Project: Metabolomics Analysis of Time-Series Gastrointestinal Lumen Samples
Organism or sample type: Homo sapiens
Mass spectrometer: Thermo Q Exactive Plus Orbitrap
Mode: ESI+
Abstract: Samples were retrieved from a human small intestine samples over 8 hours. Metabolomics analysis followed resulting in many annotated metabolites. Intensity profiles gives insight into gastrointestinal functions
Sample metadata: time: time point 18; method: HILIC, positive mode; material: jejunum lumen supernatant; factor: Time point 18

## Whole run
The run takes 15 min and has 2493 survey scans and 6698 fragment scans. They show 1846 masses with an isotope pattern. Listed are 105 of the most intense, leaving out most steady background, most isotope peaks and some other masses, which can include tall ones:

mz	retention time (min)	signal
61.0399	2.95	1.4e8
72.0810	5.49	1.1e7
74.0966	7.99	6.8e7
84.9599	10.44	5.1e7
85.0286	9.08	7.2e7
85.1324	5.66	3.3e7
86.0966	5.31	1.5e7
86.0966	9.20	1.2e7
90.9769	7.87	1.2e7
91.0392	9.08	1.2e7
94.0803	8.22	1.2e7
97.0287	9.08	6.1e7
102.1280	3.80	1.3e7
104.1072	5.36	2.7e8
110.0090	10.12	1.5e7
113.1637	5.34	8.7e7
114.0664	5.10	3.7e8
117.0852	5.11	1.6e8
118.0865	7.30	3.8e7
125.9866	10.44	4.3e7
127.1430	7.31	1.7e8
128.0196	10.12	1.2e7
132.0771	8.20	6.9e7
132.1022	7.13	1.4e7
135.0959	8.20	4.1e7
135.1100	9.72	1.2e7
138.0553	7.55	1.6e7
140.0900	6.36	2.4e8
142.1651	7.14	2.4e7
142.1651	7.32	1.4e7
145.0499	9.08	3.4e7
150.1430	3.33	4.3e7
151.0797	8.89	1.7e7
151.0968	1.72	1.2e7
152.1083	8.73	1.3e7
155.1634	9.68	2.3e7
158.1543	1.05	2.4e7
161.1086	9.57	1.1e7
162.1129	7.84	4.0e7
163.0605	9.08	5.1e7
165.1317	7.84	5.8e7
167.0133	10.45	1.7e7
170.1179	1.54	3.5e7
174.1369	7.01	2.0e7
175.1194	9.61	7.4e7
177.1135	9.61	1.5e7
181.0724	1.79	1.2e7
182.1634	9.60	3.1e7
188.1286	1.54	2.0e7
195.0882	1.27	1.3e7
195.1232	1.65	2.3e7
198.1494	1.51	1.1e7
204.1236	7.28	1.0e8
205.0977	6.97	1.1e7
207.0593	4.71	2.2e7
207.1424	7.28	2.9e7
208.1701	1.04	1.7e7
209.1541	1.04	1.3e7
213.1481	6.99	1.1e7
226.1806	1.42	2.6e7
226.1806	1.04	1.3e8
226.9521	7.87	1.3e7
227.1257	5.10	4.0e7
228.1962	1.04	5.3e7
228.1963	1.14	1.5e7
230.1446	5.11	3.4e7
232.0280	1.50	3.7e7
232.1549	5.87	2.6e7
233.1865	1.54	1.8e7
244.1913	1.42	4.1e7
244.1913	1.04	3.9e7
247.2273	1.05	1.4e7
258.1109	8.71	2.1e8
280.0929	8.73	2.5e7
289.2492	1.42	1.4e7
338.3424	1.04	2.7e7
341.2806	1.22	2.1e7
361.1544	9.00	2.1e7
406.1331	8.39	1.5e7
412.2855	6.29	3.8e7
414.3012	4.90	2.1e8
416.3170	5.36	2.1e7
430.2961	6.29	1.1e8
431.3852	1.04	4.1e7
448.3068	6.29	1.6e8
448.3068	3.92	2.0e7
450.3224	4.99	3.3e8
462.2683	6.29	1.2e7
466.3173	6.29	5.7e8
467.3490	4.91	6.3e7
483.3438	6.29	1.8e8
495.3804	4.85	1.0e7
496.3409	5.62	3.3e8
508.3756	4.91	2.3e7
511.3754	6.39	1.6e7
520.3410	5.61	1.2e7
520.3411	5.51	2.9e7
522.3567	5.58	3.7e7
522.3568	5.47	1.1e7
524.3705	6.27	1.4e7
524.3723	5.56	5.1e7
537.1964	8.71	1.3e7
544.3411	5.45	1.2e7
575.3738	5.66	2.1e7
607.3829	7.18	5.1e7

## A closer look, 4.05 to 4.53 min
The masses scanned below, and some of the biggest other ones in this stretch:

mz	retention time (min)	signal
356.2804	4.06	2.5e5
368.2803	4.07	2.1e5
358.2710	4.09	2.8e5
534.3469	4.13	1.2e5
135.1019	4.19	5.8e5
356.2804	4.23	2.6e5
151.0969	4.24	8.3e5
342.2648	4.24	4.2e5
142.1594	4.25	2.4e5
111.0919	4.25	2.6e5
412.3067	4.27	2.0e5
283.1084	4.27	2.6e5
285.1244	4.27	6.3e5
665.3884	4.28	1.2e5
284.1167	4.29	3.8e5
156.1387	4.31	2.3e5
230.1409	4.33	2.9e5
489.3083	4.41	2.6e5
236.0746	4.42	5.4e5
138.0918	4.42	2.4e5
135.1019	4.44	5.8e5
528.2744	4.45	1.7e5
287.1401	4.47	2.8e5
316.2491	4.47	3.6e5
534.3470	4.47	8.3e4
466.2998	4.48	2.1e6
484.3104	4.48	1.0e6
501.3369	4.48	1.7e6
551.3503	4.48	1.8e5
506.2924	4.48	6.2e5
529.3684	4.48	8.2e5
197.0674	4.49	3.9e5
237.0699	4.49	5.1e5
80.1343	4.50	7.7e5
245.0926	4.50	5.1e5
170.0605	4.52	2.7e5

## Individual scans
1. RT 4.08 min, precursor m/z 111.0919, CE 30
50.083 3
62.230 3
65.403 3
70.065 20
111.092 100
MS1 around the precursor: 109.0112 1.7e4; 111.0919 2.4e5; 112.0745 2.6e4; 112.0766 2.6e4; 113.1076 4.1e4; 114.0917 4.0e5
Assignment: Ion formula C6H11N2+; adduct and structure open. A better scan would help confirm this.
Annotated peaks: 70.065 = C4H8N+ loss of C2H3N; 111.092 = C6H11N2+ precursor

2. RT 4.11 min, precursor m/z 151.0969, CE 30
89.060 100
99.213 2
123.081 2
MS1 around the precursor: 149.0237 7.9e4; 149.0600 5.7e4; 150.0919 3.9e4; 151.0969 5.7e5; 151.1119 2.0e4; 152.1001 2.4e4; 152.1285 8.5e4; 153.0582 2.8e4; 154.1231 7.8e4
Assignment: [M+H]+ of C6H14O4, probably Triethylene glycol, OCCOCCOCCO. Likely class: Organooxygen compounds. A better scan would help confirm this.
Structure candidates for C6H14O4 [M+H]+, most likely first: Triethylene glycol, OCCOCCOCCO (74%); none of these (26%)
Annotated peaks: 89.060 = C4H9O2+ (*CCOCCO)

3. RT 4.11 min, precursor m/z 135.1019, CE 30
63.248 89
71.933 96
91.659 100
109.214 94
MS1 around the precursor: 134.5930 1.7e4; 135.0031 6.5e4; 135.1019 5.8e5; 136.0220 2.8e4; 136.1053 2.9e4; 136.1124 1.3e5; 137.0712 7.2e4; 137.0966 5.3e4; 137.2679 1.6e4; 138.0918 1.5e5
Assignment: Ion formula C6H15O3+; adduct and structure open. A better scan would help confirm this. Much of the strong signal is not assigned to this ion.

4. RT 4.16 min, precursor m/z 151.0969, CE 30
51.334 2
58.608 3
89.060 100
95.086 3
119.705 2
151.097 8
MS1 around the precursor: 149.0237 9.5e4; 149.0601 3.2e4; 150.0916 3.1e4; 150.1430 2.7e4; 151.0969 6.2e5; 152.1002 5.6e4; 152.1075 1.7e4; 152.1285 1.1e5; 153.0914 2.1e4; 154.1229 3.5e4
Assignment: Tentatively Triethylene glycol, OCCOCCOCCO (C6H14O4, [M+H]+). Likely class: Organooxygen compounds.
Structure candidates for C6H14O4 [M+H]+, most likely first: Triethylene glycol, OCCOCCOCCO (52%); none of these (48%)
Annotated peaks: 89.060 = C4H9O2+ loss of C2H6O2; 151.097 = C6H15O4+ precursor

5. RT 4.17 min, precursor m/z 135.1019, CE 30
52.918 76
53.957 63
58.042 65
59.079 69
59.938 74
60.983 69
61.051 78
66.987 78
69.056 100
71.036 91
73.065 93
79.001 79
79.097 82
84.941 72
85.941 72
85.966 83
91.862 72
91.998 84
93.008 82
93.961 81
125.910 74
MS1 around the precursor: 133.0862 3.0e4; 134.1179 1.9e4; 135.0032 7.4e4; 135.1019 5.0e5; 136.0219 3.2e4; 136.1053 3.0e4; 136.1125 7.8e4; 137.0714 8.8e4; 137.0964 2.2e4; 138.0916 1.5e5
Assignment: Best ion formula, uncertain: C6H15O3+. A better scan would help confirm this. Much of the strong signal is not assigned to this ion.

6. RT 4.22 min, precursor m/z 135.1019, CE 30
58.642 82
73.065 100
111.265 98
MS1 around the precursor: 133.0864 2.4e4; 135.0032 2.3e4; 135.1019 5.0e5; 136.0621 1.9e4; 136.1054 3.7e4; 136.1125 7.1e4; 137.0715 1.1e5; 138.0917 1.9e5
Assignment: Ion formula C6H15O3+; adduct and structure open. A better scan would help confirm this. Much of the strong signal is not assigned to this ion.

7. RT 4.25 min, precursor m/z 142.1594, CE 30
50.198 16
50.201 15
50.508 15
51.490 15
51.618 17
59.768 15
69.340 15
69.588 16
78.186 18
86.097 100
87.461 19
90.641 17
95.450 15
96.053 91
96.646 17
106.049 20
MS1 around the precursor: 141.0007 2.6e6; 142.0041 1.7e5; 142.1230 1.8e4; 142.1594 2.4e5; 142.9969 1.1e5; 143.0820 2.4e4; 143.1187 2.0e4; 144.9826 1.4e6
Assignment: Ion formula C9H20N+; adduct and structure open. Much of the strong signal is not assigned to this ion.

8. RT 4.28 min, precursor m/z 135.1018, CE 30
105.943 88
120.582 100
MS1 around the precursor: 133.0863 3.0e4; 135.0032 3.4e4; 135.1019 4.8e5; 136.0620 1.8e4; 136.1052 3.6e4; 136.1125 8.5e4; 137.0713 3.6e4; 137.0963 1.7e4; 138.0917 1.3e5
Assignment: Ion formula C6H15O3+; adduct and structure open. A better scan would help confirm this. Much of the strong signal is not assigned to this ion.

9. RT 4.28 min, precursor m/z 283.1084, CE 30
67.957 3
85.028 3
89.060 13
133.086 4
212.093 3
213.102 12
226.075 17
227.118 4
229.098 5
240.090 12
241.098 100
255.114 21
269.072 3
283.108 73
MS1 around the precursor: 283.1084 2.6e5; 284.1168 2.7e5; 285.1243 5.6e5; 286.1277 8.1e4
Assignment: Best ion formula, uncertain: C16H15N2O3+. This ion alone may not settle the call.
Annotated peaks: 213.102 = C13H13N2O+ loss of C3H2O2; 226.075 = C13H10N2O2+•; 229.098 = C13H13N2O2+ loss of C3H2O; 240.090 = C14H12N2O2+•; 241.098 = C14H13N2O2+ loss of C2H2O; 255.114 = C15H15N2O2+ loss of CO; 283.108 = C16H15N2O3+ precursor

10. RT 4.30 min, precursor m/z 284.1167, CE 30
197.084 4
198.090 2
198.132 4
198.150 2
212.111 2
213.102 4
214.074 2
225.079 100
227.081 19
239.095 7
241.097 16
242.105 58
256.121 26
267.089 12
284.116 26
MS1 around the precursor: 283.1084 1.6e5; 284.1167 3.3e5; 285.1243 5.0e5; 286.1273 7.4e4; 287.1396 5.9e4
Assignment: Ion C14H14N5O2+, likely [M+H]+ of C14H13N5O2; structure open.

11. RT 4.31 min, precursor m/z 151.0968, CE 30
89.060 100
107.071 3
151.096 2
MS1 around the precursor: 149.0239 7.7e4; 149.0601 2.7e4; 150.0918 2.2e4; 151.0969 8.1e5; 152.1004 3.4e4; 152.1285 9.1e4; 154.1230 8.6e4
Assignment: [M+H]+ of C6H14O4; a weak lead is Triethylene glycol, OCCOCCOCCO or something close to it. Likely class: Organooxygen compounds.
Structure candidates for C6H14O4 [M+H]+, most likely first: Triethylene glycol, OCCOCCOCCO (46%); none of these (54%)
Annotated peaks: 89.060 = C4H9O2+ loss of C2H6O2; 151.096 = C6H15O4+ precursor

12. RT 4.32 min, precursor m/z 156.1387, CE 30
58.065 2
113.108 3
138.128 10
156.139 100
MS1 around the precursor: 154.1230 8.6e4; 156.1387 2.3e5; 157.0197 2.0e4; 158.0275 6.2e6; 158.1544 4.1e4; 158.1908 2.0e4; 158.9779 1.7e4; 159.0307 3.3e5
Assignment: Ion C9H18NO+, likely [M+H]+ of C9H17NO; structure open.
Structure candidates for C9H17NO [M+H]+, most likely first: (1,4,5-trimethylpiperidin-3-ylidene)methanol, CC1CN(C)CC(=CO)C1C (11%); 1-methyl-2,3,3a,4,5,6,7,7a-octahydroindol-6-ol, CN1CCC2CCC(O)CC21 (4%); 2,3,4,6,7,8,9,9a-octahydro-1H-quinolizin-1-ol, OC1CCCN2CCCCC12 (4%); none of these (81%)
Annotated peaks: 58.065 = C3H8N+ loss of C6H10O; 138.128 = C9H16N+ loss of H2O; 156.139 = C9H18NO+ precursor

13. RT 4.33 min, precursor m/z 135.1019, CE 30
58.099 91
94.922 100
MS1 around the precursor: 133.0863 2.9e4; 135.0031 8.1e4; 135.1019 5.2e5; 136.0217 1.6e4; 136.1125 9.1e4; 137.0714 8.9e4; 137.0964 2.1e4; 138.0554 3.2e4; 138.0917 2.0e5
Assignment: Best ion formula, uncertain: C6H15O3+. A better scan would help confirm this. Much of the strong signal is not assigned to this ion.

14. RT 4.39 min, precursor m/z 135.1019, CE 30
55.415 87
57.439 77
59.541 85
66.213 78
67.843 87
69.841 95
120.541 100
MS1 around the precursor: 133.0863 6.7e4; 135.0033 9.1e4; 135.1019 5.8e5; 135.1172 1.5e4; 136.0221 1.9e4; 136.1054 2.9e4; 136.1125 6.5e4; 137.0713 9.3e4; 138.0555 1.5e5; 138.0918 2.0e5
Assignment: Ion formula C6H15O3+; adduct and structure open. A better scan would help confirm this. Much of the strong signal is not assigned to this ion.

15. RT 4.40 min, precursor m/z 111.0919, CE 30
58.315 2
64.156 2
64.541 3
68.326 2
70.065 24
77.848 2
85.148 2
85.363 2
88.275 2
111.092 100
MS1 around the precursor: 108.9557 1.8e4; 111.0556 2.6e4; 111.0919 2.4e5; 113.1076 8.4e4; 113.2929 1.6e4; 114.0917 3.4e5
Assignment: Ion formula C6H11N2+; adduct and structure open. A better scan would help confirm this.
Annotated peaks: 70.065 = C4H8N+ loss of C2H3N; 111.092 = C6H11N2+ precursor

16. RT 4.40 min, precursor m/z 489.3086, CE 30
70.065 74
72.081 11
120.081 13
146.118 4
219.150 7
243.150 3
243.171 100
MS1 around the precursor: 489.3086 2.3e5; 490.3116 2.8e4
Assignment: Ion formula C26H41N4O5+; adduct and structure open. Likely class: Polypeptides.
Annotated peaks: 70.065 = C4H8N+; 72.081 = C4H10N+; 120.081 = C8H10N+; 146.118 = C7H16NO2+; 219.150 = C13H19N2O+; 243.171 = C12H23N2O3+

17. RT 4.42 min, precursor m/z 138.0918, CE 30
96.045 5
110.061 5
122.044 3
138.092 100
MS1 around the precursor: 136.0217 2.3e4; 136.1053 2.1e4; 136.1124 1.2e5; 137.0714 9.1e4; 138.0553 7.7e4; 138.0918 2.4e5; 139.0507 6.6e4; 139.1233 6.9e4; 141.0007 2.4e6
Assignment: Ion C8H12NO+, likely [M+H]+ of C8H11NO; structure open.
Structure candidates for C8H11NO [M+H]+, most likely first: p-phenetidine, CCOc1ccc(N)cc1 (23%); o-phenetidine, CCOc1ccccc1N (3%); none of these (74%)
Annotated peaks: 96.045 = C5H6NO+ loss of C3H6; 110.061 = C6H8NO+ loss of C2H4; 138.092 = C8H12NO+ precursor

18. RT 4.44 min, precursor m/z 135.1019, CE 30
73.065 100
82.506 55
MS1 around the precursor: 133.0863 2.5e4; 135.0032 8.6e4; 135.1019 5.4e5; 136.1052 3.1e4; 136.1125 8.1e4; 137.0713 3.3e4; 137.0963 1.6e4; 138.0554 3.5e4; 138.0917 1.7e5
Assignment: Ion C6H15O3+, likely [M+H]+ of C6H14O3; structure open. Likely class: Organooxygen compounds. A better scan would help confirm this.
Structure candidates for C6H14O3 [M+H]+, most likely first: 2-(2-Ethoxyethoxy)ethanol, CCOCCOCCO (31%); none of these (69%)
Annotated peaks: 73.065 = C4H9O+ loss of C2H6O2

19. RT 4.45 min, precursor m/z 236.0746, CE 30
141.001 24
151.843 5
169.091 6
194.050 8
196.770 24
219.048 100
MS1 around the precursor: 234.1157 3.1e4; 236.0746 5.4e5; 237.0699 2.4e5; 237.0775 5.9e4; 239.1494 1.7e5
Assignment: Best ion formula, uncertain: C12H14NO2S+.
Annotated peaks: 141.001 = C6H5O2S+ loss of C6H9N; 219.048 = C12H11O2S+ loss of NH3

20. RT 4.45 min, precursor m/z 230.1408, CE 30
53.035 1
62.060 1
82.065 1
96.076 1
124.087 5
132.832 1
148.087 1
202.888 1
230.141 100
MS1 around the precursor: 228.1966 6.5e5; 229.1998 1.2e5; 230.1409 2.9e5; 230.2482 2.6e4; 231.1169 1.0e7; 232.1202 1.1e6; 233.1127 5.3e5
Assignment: Ion formula C12H16N5+; adduct and structure open. A better scan would help confirm this.
Annotated peaks: 82.065 = C5H8N+ loss of C7H8N4; 124.087 = C6H10N3+ loss of C6H6N2; 148.087 = C8H10N3+ loss of C4H6N2; 230.141 = C12H16N5+ precursor

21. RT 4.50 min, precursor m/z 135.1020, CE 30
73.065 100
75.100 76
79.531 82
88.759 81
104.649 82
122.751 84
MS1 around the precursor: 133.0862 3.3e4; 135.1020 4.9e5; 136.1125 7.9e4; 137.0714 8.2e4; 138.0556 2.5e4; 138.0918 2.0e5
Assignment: Ion formula C6H15O3+; adduct and structure open. A better scan would help confirm this. Much of the strong signal is not assigned to this ion.

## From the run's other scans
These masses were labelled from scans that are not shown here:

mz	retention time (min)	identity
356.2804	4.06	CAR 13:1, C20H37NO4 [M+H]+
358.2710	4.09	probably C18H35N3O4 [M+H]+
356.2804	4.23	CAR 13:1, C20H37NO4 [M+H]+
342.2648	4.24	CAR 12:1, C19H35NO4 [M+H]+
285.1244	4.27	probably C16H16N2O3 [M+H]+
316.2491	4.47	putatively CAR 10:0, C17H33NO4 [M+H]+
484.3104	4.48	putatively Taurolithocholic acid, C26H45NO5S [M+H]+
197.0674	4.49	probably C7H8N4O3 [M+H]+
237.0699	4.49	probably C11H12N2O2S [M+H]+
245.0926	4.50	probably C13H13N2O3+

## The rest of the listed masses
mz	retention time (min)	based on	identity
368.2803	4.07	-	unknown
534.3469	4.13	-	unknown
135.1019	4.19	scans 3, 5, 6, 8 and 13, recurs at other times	probably C6H15O3+ (the spectrum may be mixed) (perhaps background, or a peak's tail)
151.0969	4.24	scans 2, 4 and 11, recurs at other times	likely Triethylene glycol, C6H14O4 [M+H]+, usually a lab contaminant (perhaps background, or a peak's tail)
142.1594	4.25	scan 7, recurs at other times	probably C9H20N+ (the spectrum may be mixed) (perhaps background, or a peak's tail)
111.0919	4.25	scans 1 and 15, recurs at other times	probably C6H11N2+ (perhaps background, or a peak's tail)
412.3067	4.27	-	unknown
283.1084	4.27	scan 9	tentatively C16H15N2O3+
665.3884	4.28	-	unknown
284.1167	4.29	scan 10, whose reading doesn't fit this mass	unknown
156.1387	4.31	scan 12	probably C9H17NO [M+H]+
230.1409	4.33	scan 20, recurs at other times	probably C12H16N5+ (perhaps background, or a peak's tail)
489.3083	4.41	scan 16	C26H41N4O5+
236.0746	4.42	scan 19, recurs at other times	tentatively C12H14NO2S+ (perhaps background, or a peak's tail)
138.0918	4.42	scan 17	probably C8H11NO [M+H]+
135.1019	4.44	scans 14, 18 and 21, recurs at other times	probably C6H14O3 [M+H]+ (perhaps background, or a peak's tail)
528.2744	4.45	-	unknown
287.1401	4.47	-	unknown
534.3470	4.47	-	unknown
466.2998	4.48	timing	probably [M+H-H2O]+ of the molecule that gives 484.3104 (putatively Taurolithocholic acid)
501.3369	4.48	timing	probably [M+NH4]+ of the molecule that gives 484.3104 (putatively Taurolithocholic acid)
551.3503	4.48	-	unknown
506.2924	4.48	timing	probably [M+Na]+ of the molecule that gives 484.3104 (putatively Taurolithocholic acid)
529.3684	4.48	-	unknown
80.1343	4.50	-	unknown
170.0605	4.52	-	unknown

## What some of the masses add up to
- At 4.48 min, 4 masses probably come from one molecule, putatively Taurolithocholic acid (C26H45NO5S): 484.3104 [M+H]+, 506.2924 [M+Na]+, 501.3369 [M+NH4]+ and 466.2998 [M+H-H2O]+.